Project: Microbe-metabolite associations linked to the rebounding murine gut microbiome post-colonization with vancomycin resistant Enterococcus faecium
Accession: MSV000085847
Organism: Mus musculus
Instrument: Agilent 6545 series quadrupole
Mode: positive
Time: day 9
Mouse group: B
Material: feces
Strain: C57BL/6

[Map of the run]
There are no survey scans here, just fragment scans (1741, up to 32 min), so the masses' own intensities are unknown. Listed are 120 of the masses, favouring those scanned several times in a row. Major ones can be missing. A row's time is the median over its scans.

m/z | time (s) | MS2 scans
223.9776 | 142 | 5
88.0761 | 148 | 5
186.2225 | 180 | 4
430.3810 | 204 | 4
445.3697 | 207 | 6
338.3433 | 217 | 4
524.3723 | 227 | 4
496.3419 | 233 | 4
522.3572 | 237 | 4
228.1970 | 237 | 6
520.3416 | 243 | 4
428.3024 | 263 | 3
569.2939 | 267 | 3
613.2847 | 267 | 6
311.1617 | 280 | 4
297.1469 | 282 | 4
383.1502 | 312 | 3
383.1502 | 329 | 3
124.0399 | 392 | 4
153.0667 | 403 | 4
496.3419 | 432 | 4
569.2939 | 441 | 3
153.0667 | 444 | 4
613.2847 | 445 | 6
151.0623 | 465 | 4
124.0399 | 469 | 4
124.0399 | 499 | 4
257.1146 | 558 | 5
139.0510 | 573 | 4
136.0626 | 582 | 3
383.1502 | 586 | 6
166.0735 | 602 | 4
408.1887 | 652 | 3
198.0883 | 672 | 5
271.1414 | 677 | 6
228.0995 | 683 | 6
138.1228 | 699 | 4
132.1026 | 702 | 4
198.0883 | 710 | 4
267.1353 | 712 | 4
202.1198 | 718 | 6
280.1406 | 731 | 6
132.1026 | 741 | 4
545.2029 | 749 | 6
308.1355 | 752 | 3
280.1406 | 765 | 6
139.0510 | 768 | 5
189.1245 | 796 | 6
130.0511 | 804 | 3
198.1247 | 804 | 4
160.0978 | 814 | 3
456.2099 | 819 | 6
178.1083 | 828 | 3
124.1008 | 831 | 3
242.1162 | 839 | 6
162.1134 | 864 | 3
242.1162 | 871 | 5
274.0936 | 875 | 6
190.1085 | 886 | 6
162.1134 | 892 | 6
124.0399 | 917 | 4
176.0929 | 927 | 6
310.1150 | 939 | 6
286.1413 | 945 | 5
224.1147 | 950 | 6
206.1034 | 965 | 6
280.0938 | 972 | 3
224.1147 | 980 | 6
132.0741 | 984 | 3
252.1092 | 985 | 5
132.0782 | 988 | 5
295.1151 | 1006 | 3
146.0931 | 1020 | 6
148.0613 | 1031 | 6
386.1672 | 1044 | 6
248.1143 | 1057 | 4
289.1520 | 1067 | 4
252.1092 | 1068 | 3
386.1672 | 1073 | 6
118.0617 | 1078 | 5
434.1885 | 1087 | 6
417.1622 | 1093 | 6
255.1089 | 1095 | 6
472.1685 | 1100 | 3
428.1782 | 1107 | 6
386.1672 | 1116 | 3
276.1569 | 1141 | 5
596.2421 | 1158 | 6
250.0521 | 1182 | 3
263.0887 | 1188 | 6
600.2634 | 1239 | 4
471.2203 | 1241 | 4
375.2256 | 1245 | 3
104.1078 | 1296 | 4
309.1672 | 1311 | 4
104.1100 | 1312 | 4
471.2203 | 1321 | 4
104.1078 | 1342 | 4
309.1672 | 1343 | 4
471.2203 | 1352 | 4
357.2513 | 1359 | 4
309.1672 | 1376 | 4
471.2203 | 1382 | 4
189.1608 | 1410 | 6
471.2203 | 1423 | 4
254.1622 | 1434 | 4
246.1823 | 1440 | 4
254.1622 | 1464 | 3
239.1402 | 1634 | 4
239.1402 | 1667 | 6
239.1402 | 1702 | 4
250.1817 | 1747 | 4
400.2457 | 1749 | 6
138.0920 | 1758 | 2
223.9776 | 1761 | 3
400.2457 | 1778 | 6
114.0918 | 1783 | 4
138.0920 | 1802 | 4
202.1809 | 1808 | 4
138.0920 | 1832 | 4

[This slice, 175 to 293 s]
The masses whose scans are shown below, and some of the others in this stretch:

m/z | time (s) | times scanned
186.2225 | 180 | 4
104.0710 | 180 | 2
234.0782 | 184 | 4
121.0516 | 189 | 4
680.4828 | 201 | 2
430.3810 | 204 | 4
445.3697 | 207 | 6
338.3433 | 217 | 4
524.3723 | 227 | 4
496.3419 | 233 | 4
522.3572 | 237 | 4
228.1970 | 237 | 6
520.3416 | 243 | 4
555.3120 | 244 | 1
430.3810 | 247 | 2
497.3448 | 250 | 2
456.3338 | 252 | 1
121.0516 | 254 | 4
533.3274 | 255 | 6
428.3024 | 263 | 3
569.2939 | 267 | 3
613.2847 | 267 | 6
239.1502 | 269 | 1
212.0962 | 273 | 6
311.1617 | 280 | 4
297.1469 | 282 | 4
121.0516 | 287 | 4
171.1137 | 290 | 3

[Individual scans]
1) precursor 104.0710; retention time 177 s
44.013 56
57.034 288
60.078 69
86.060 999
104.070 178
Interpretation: [M+H]+ of C4H9NO2; a weak lead is 3-aminoisobutanoic acid, CC(CN)C(=O)O or something close to it.
Ranked candidates for C4H9NO2 [M+H]+:
- 3-aminoisobutanoic acid, CC(CN)C(=O)O: 0.40
- none of these: 0.60
Annotated peaks:
- 104.070 = C4H10NO2+ (precursor)
- 86.060 = C4H8NO+ loss of H2O
- 57.034 = C3H5O+ loss of CH5NO
- 44.013 = CH2NO+ loss of C3H8O

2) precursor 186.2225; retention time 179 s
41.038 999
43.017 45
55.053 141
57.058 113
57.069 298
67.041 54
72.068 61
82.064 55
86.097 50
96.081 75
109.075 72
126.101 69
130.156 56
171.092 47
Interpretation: The ion is C12H28N+. Likely class: Organonitrogen compounds. This scan alone may not settle the call.
Annotated peaks:
- 86.097 = C5H12N+ loss of C7H16
- 57.069 = C4H9+ loss of C8H19N
- 41.038 = C3H5+

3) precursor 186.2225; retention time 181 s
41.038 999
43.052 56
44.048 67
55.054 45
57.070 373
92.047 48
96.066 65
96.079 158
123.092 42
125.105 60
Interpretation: The ion is C12H28N+. Likely class: Organonitrogen compounds. This scan alone may not settle the call.
Annotated peaks:
- 57.070 = C4H9+ loss of C8H19N
- 55.054 = C4H7+
- 41.038 = C3H5+

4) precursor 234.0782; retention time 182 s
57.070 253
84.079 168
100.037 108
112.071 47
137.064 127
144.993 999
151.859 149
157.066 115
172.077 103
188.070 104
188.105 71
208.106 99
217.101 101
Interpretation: Ion formula probably C7H17NNaO4S+.
Ranked candidates for C7H17NO4S [M+Na]+:
- C[N+](C)(CCO)CCCS(=O)(=O)[O-]: 0.16
- 3-(butoxyamino)propane-1-sulfonic acid, CCCCONCCCS(=O)(=O)O: 0.04
- none of these: 0.80
Annotated peaks:
- 188.070 = C6H15NNaO2S+ loss of CH2O2
- 172.077 = C6H15NNaOS+ loss of CH2O3
- 157.066 = C6H14NaOS+ loss of CH3NO3
- 144.993 = C3H6NaO3S+ loss of C4H11NO
- 100.037 = C2H7NNaO2+ loss of C5H10O2S
- 57.070 = C4H9+ loss of C3H8NNaO4S

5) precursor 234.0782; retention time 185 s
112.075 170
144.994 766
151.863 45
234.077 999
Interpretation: Ion C7H17NNaO4S+, likely [M+Na]+ of C7H17NO4S; structure open. This scan alone may not settle the call.
Ranked candidates for C7H17NO4S [M+Na]+:
- C[N+](C)(CCO)CCCS(=O)(=O)[O-]: 0.46
- none of these: 0.54
Annotated peaks:
- 234.077 = C7H17NNaO4S+ (precursor)
- 144.994 = C3H6NaO3S+ loss of C4H11NO
- 112.075 = C6H10NO+

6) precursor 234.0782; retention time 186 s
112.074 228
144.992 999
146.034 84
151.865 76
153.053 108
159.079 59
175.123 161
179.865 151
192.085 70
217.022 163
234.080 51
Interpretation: Ion C7H17NNaO4S+, likely [M+Na]+ of C7H17NO4S; structure open. Likely class: Organic sulfonic acids and derivatives. This scan alone may not settle the call.
Ranked candidates for C7H17NO4S [M+Na]+:
- C[N+](C)(CCO)CCCS(=O)(=O)[O-]: 0.46
- none of these: 0.54
Annotated peaks:
- 144.992 = C3H6NaO3S+ loss of C4H11NO
- 112.074 = C4H11NNaO+ loss of C3H6O3S

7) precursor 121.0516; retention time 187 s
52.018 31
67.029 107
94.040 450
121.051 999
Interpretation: Likely Purine, c1ncc2nc[nH]c2n1 (C5H4N4, [M+H]+).
Ranked candidates for C5H4N4 [M+H]+:
- Purine, c1ncc2nc[nH]c2n1: 0.86
- none of these: 0.14
Annotated peaks:
- 121.051 = C5H5N4+ (precursor)
- 94.040 = C4H4N3+ loss of HCN
- 67.029 = C3H3N2+ loss of C2H2N2
- 52.018 = C3H2N+ loss of C2H3N3

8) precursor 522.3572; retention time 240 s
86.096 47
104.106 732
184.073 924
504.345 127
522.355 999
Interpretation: Fragments are those of a lysophosphatidylcholine. Mass fits LPC 18:1, C26H52NO7P, as [M+H]+.
Annotated peaks:
- 522.355 = C26H53NO7P+ (precursor)
- 504.345 = C26H51NO6P+ loss of H2O
- 184.073 = C5H15NO4P+
- 104.106 = C5H14NO+
- 86.096 = C5H12N+

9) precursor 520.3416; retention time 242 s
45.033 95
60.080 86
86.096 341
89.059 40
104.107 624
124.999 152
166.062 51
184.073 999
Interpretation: LPC 18:2, C26H50NO7P, [M+H]+; lysophosphatidylcholine by its class-specific fragments.
Annotated peaks:
- 184.073 = C5H15NO4P+
- 166.062 = C5H13NO3P+
- 124.999 = C2H6O4P+
- 104.107 = C5H14NO+
- 86.096 = C5H12N+
- 60.080 = C3H10N+
- 45.033 = C2H5O+

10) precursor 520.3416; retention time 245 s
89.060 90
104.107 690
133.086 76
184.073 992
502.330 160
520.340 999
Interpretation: Lipid: LPC 18:2 (C26H50NO7P, [M+H]+).
Annotated peaks:
- 520.340 = C26H51NO7P+ (precursor)
- 184.073 = C5H15NO4P+
- 104.107 = C5H14NO+

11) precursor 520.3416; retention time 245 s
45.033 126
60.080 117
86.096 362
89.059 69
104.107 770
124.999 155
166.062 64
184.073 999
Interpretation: lysophosphatidylcholine; LPC 18:2; C26H50NO7P; [M+H]+.
Annotated peaks:
- 184.073 = C5H15NO4P+
- 166.062 = C5H13NO3P+
- 124.999 = C2H6O4P+
- 104.107 = C5H14NO+
- 86.096 = C5H12N+
- 60.080 = C3H10N+
- 45.033 = C2H5O+

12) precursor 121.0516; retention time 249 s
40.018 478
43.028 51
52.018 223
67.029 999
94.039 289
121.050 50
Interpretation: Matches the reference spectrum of Purine. Formula C5H4N4, ion [M+H]+, structure c1ncc2nc[nH]c2n1. Belongs to Organoheterocyclic compounds / Imidazopyrimidines.
Annotated peaks:
- 121.050 = C5H5N4+ (precursor)
- 94.039 = C4H4N3+ loss of HCN
- 67.029 = C3H3N2+ loss of C2H2N2
- 52.018 = C3H2N+ loss of C2H3N3
- 40.018 = C2H2N+ loss of C3H3N3

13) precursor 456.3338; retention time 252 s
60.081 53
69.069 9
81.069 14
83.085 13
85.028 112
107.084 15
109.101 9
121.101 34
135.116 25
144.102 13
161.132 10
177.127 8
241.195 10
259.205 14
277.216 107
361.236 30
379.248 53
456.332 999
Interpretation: CAR 18:2;O2, C25H45NO6, [M+H]+; acylcarnitine by its class-specific fragments.
Annotated peaks:
- 456.332 = C25H46NO6+ (precursor)
- 379.248 = C22H35O5+
- 361.236 = C22H33O4+
- 277.216 = C18H29O2+ loss of C7H17NO4
- 241.195 = C18H25+
- 177.127 = C12H17O+
- 161.132 = C12H17+
- 144.102 = C7H14NO2+
- 135.116 = C10H15+
- 121.101 = C9H13+
- 109.101 = C8H13+
- 107.084 = C8H11+
- 85.028 = C4H5O2+
- 83.085 = C6H11+
- 69.069 = C5H9+
- 60.081 = C3H10N+

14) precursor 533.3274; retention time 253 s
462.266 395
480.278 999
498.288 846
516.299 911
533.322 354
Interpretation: [M+NH4]+, C26H45NO7S, C1C(O)C2C(CC(O)C3(C)C(C(C)CCC(O)=NCCS(=O)(=O)O)CCC23)C2(C)CCC(O)CC12, Taurocholic acid [level 2]. (Lipids and lipid-like molecules > Steroids and steroid derivatives).
Annotated peaks:
- 533.322 = C26H49N2O7S+ (precursor)
- 516.299 = C26H46NO7S+ loss of NH3
- 498.288 = C26H44NO6S+ loss of H2O + NH3
- 480.278 = C26H42NO5S+ loss of 2 H2O + NH3
- 462.266 = C26H40NO4S+

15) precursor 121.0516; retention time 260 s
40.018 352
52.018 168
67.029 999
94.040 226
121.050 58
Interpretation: [M+H]+ of Purine (C5H4N4); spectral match. c1ncc2nc[nH]c2n1. (Organoheterocyclic compounds > Imidazopyrimidines).
Annotated peaks:
- 121.050 = C5H5N4+ (precursor)
- 94.040 = C4H4N3+ loss of HCN
- 67.029 = C3H3N2+ loss of C2H2N2
- 52.018 = C3H2N+ loss of C2H3N3
- 40.018 = C2H2N+ loss of C3H3N3

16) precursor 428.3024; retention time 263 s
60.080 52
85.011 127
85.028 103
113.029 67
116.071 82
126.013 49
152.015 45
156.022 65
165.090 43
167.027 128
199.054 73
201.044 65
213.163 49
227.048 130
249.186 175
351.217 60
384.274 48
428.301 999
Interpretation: CAR 16:2;O2, C23H41NO6, [M+H]+; acylcarnitine by its class-specific fragments.
Annotated peaks:
- 428.301 = C23H42NO6+ (precursor)
- 384.274 = C21H38NO5+ loss of C2H4O
- 213.163 = C16H21+
- 165.090 = C10H13O2+
- 116.071 = C5H10NO2+
- 85.028 = C4H5O2+
- 60.080 = C3H10N+

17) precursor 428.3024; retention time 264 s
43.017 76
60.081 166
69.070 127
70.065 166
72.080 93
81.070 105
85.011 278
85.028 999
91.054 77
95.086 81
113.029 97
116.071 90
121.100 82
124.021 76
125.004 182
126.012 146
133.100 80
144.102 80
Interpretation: Level 3: CAR 16:2;O2 | C23H41NO6 | [M+H]+.
Annotated peaks:
- 144.102 = C7H14NO2+
- 133.100 = C10H13+
- 121.100 = C9H13+
- 116.071 = C5H10NO2+
- 95.086 = C7H11+
- 91.054 = C7H7+
- 85.028 = C4H5O2+
- 81.070 = C6H9+
- 72.080 = C4H10N+
- 70.065 = C4H8N+
- 69.070 = C5H9+
- 60.081 = C3H10N+
- 43.017 = C2H3O+

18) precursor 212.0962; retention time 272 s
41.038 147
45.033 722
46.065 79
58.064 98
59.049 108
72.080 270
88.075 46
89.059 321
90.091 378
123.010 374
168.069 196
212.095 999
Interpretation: The ion is C7H18NO4S+. Likely class: Organic sulfonic acids and derivatives.
Annotated peaks:
- 212.095 = C7H18NO4S+ (precursor)
- 168.069 = C5H14NO3S+ loss of C2H4O
- 123.010 = C3H7O3S+ loss of C4H11NO
- 90.091 = C4H12NO+ loss of C3H6O3S
- 89.059 = C4H9O2+ loss of C3H9NO2S
- 88.075 = C4H10NO+ loss of C3H8O3S
- 72.080 = C4H10N+ loss of C3H8O4S
- 59.049 = C3H7O+ loss of C4H11NO3S
- 58.064 = C3H8N+ loss of C4H10O4S
- 46.065 = C2H8N+ loss of C5H10O4S
- 45.033 = C2H5O+ loss of C5H13NO3S
- 41.038 = C3H5+

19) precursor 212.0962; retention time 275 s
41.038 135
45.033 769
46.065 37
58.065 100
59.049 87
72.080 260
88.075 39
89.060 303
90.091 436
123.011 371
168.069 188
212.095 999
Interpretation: The ion is C7H18NO4S+. Likely class: Organic sulfonic acids and derivatives.
Annotated peaks:
- 212.095 = C7H18NO4S+ (precursor)
- 168.069 = C5H14NO3S+ loss of C2H4O
- 123.011 = C3H7O3S+ loss of C4H11NO
- 90.091 = C4H12NO+ loss of C3H6O3S
- 89.060 = C4H9O2+ loss of C3H9NO2S
- 88.075 = C4H10NO+ loss of C3H8O3S
- 72.080 = C4H10N+ loss of C3H8O4S
- 59.049 = C3H7O+ loss of C4H11NO3S
- 58.065 = C3H8N+ loss of C4H10O4S
- 46.065 = C2H8N+ loss of C5H10O4S
- 45.033 = C2H5O+ loss of C5H13NO3S
- 41.038 = C3H5+

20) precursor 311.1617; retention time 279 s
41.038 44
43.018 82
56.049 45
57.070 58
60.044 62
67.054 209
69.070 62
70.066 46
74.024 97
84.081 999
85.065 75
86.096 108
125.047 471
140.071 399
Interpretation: Ion C15H23N2O5+, likely [M+H]+ of C15H22N2O5; structure open. Likely class: Carboxylic acids and derivatives.
Ranked candidates for C15H22N2O5 [M+H]+:
- COc1c(C)n(CCCCC(NC(C)=O)C(=O)O)ccc1=O (in silico): 0.10
- COc1cn(CCCCC(NC(C)=O)C(=O)O)c(C)cc1=O (in silico): 0.03
- none of these: 0.87
Annotated peaks:
- 140.071 = C7H10NO2+ loss of C8H13NO3
- 125.047 = C6H7NO2+•
- 86.096 = C5H12N+
- 85.065 = C5H9O+
- 84.081 = C5H10N+
- 74.024 = C2H4NO2+
- 70.066 = C4H8N+
- 69.070 = C5H9+
- 67.054 = C5H7+
- 60.044 = C2H6NO+
- 57.070 = C4H9+
- 56.049 = C3H6N+
- 43.018 = C2H3O+
- 41.038 = C3H5+

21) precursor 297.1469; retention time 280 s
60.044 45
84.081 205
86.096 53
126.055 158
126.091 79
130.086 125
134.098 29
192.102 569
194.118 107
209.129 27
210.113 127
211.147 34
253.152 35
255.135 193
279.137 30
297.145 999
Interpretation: Ion C14H21N2O5+, likely [M+H]+ of C14H20N2O5; structure open. Likely class: Carboxylic acids and derivatives.
Ranked candidates for C14H20N2O5 [M+H]+:
- CC(=O)NC(CCCCn1cc(O)c(=O)cc1C)C(=O)O (in silico): 0.07
- CC(=O)NC(CCCCn1ccc(=O)c(O)c1C)C(=O)O (in silico): 0.05
- CC(=O)NC(CCCCNCC(=O)c1ccco1)C(=O)O (in silico): 0.04
- none of these: 0.84
Annotated peaks:
- 297.145 = C14H21N2O5+ (precursor)
- 210.113 = C11H16NO3+ loss of C3H5NO2
- 209.129 = C11H17N2O2+ loss of C3H4O3
- 194.118 = C11H16NO2+ loss of C3H5NO3
- 192.102 = C11H14NO2+ loss of C3H7NO3
- 130.086 = C6H12NO2+ loss of C8H9NO3
- 126.091 = C7H12NO+ loss of C7H9NO4
- 126.055 = C6H8NO2+ loss of C8H13NO3
- 86.096 = C5H12N+
- 84.081 = C5H10N+
- 60.044 = C2H6NO+

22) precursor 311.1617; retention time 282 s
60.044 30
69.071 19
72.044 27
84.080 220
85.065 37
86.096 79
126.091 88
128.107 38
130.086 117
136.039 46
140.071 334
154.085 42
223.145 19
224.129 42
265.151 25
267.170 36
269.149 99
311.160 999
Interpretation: Ion C15H23N2O5+, likely [M+H]+ of C15H22N2O5; structure open. Likely class: Carboxylic acids and derivatives.
Ranked candidates for C15H22N2O5 [M+H]+:
- COc1cn(CCCCC(NC(C)=O)C(=O)O)c(C)cc1=O (in silico): 0.07
- CCc1c(O)c(=O)ccn1CCCCC(NC(C)=O)C(=O)O (in silico): 0.03
- none of these: 0.90
Annotated peaks:
- 311.160 = C15H23N2O5+ (precursor)
- 269.149 = C13H21N2O4+ loss of C2H2O
- 267.170 = C14H23N2O3+ loss of CO2
- 154.085 = C8H12NO2+ loss of C7H11NO3
- 140.071 = C7H10NO2+ loss of C8H13NO3
- 136.039 = C7H6NO2+ loss of C8H17NO3
- 130.086 = C6H12NO2+ loss of C9H11NO3
- 128.107 = C7H14NO+ loss of C8H9NO4
- 126.091 = C7H12NO+ loss of C8H11NO4
- 86.096 = C5H12N+
- 85.065 = C5H9O+
- 84.080 = C5H10N+
- 72.044 = C3H6NO+
- 60.044 = C2H6NO+

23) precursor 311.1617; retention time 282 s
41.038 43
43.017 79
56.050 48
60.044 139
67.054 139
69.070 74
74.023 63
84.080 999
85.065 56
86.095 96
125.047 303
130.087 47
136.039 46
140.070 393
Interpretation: Ion C15H23N2O5+, likely [M+H]+ of C15H22N2O5; structure open. Likely class: Carboxylic acids and derivatives.
Ranked candidates for C15H22N2O5 [M+H]+:
- COc1c(C)n(CCCCC(NC(C)=O)C(=O)O)ccc1=O (in silico): 0.10
- COc1cn(CCCCC(NC(C)=O)C(=O)O)c(C)cc1=O (in silico): 0.03
- none of these: 0.87
Annotated peaks:
- 140.070 = C7H10NO2+ loss of C8H13NO3
- 136.039 = C7H6NO2+ loss of C8H17NO3
- 130.087 = C6H12NO2+ loss of C9H11NO3
- 125.047 = C6H7NO2+•
- 86.095 = C5H12N+
- 85.065 = C5H9O+
- 84.080 = C5H10N+
- 74.023 = C2H4NO2+
- 69.070 = C5H9+
- 67.054 = C5H7+
- 60.044 = C2H6NO+
- 56.050 = C3H6N+
- 43.017 = C2H3O+
- 41.038 = C3H5+

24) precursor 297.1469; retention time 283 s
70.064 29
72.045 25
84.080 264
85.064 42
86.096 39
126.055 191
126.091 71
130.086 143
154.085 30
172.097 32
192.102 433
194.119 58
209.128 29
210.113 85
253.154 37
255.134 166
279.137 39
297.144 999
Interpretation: Ion C14H21N2O5+, likely [M+H]+ of C14H20N2O5; structure open.
Ranked candidates for C14H20N2O5 [M+H]+:
- CC(=O)NC(CCCCn1cc(O)c(=O)cc1C)C(=O)O (in silico): 0.07
- CC(=O)NC(CCCCn1ccc(=O)c(O)c1C)C(=O)O (in silico): 0.05
- CC(=O)NC(CCCCNCC(=O)c1ccco1)C(=O)O (in silico): 0.04
- none of these: 0.84
Annotated peaks:
- 297.144 = C14H21N2O5+ (precursor)
- 255.134 = C12H19N2O4+ loss of C2H2O
- 253.154 = C13H21N2O3+ loss of CO2
- 210.113 = C11H16NO3+ loss of C3H5NO2
- 209.128 = C11H17N2O2+ loss of C3H4O3
- 192.102 = C11H14NO2+ loss of C3H7NO3
- 172.097 = C8H14NO3+ loss of C6H7NO2
- 154.085 = C8H12NO2+ loss of C6H9NO3
- 130.086 = C6H12NO2+ loss of C8H9NO3
- 126.091 = C7H12NO+ loss of C7H9NO4
- 126.055 = C6H8NO2+ loss of C8H13NO3
- 86.096 = C5H12N+
- 85.064 = C5H9O+
- 84.080 = C5H10N+
- 72.045 = C3H6NO+

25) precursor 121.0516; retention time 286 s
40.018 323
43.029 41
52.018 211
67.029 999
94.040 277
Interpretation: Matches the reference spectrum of Purine. Formula C5H4N4, ion [M+H]+, structure c1ncc2nc[nH]c2n1. Class: Organoheterocyclic compounds / Imidazopyrimidines.
Annotated peaks:
- 94.040 = C4H4N3+ loss of HCN
- 67.029 = C3H3N2+ loss of C2H2N2
- 52.018 = C3H2N+ loss of C2H3N3
- 40.018 = C2H2N+ loss of C3H3N3

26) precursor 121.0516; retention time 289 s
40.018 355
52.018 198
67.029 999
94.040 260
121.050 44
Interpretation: [M+H]+ of Purine (C5H4N4); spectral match. c1ncc2nc[nH]c2n1. (Imidazopyrimidines).
Annotated peaks:
- 121.050 = C5H5N4+ (precursor)
- 94.040 = C4H4N3+ loss of HCN
- 67.029 = C3H3N2+ loss of C2H2N2
- 52.018 = C3H2N+ loss of C2H3N3
- 40.018 = C2H2N+ loss of C3H3N3

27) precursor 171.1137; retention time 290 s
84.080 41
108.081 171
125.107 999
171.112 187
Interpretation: Ion C8H15N2O2+, likely [M+H]+ of C8H14N2O2; structure open. Likely class: Carboxylic acids and derivatives.
Annotated peaks:
- 171.112 = C8H15N2O2+ (precursor)
- 125.107 = C7H13N2+ loss of CH2O2
- 108.081 = C7H10N+ loss of CH5NO2
- 84.080 = C5H10N+ loss of C3H5NO2

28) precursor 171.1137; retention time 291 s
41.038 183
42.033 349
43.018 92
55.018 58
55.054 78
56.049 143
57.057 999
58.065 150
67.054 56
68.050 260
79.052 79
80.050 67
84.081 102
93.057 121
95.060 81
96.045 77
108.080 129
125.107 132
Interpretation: Ion C8H15N2O2+, likely [M+H]+ of C8H14N2O2; structure open.
Annotated peaks:
- 125.107 = C7H13N2+ loss of CH2O2
- 108.080 = C7H10N+ loss of CH5NO2
- 96.045 = C5H6NO+ loss of C3H9NO
- 95.060 = C5H7N2+ loss of C3H8O2
- 93.057 = C6H7N+•
- 84.081 = C5H10N+ loss of C3H5NO2
- 68.050 = C4H6N+ loss of C4H9NO2
- 67.054 = C5H7+ loss of C3H8N2O2
- 58.065 = C3H8N+ loss of C5H7NO2
- 56.049 = C3H6N+ loss of C5H9NO2
- 55.054 = C4H7+ loss of C4H8N2O2
- 55.018 = C3H3O+ loss of C5H12N2O
- 43.018 = C2H3O+ loss of C6H12N2O
- 42.033 = C2H4N+ loss of C6H11NO2
- 41.038 = C3H5+ loss of C5H10N2O2

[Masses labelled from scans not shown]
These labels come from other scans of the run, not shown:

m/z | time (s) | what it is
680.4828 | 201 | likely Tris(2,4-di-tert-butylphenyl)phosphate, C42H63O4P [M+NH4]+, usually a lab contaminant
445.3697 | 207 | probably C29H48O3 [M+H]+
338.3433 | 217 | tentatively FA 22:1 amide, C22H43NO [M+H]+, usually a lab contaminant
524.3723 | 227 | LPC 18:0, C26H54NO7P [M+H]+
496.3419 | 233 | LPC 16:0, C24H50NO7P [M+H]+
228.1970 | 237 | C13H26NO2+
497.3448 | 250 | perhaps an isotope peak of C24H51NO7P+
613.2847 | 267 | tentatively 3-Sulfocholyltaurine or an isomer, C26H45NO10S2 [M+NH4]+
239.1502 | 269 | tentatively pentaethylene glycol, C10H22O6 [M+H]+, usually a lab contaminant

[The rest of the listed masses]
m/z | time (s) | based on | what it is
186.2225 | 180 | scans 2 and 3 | probably C12H28N+
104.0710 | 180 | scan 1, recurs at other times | tentatively 3-aminoisobutanoic acid or an isomer, C4H9NO2 [M+H]+ (perhaps background, or a peak's tail)
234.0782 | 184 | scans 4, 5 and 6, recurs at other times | probably C7H17NO4S [M+Na]+ (perhaps background, or a peak's tail)
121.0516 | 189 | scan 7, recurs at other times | likely Purine, C5H4N4 [M+H]+ (perhaps background, or a peak's tail)
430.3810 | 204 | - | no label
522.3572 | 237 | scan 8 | LPC 18:1, C26H52NO7P [M+H]+
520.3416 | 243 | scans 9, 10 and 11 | LPC 18:2, C26H50NO7P [M+H]+
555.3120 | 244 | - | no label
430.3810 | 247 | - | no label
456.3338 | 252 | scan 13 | CAR 18:2;O2, C25H45NO6 [M+H]+
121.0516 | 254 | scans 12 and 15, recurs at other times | putatively Purine, C5H4N4 [M+H]+ (perhaps background, or a peak's tail)
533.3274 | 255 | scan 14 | putatively Taurocholic acid, C26H45NO7S [M+NH4]+
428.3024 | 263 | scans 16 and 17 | CAR 16:2;O2, C23H41NO6 [M+H]+
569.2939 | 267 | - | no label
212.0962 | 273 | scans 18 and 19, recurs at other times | C7H18NO4S+ (perhaps background, or a peak's tail)
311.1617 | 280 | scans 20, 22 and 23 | probably C15H22N2O5 [M+H]+
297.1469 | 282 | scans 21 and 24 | probably C14H20N2O5 [M+H]+
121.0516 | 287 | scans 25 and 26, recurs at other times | putatively Purine, C5H4N4 [M+H]+ (perhaps background, or a peak's tail)
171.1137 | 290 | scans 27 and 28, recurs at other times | probably C8H14N2O2 [M+H]+ (perhaps background, or a peak's tail)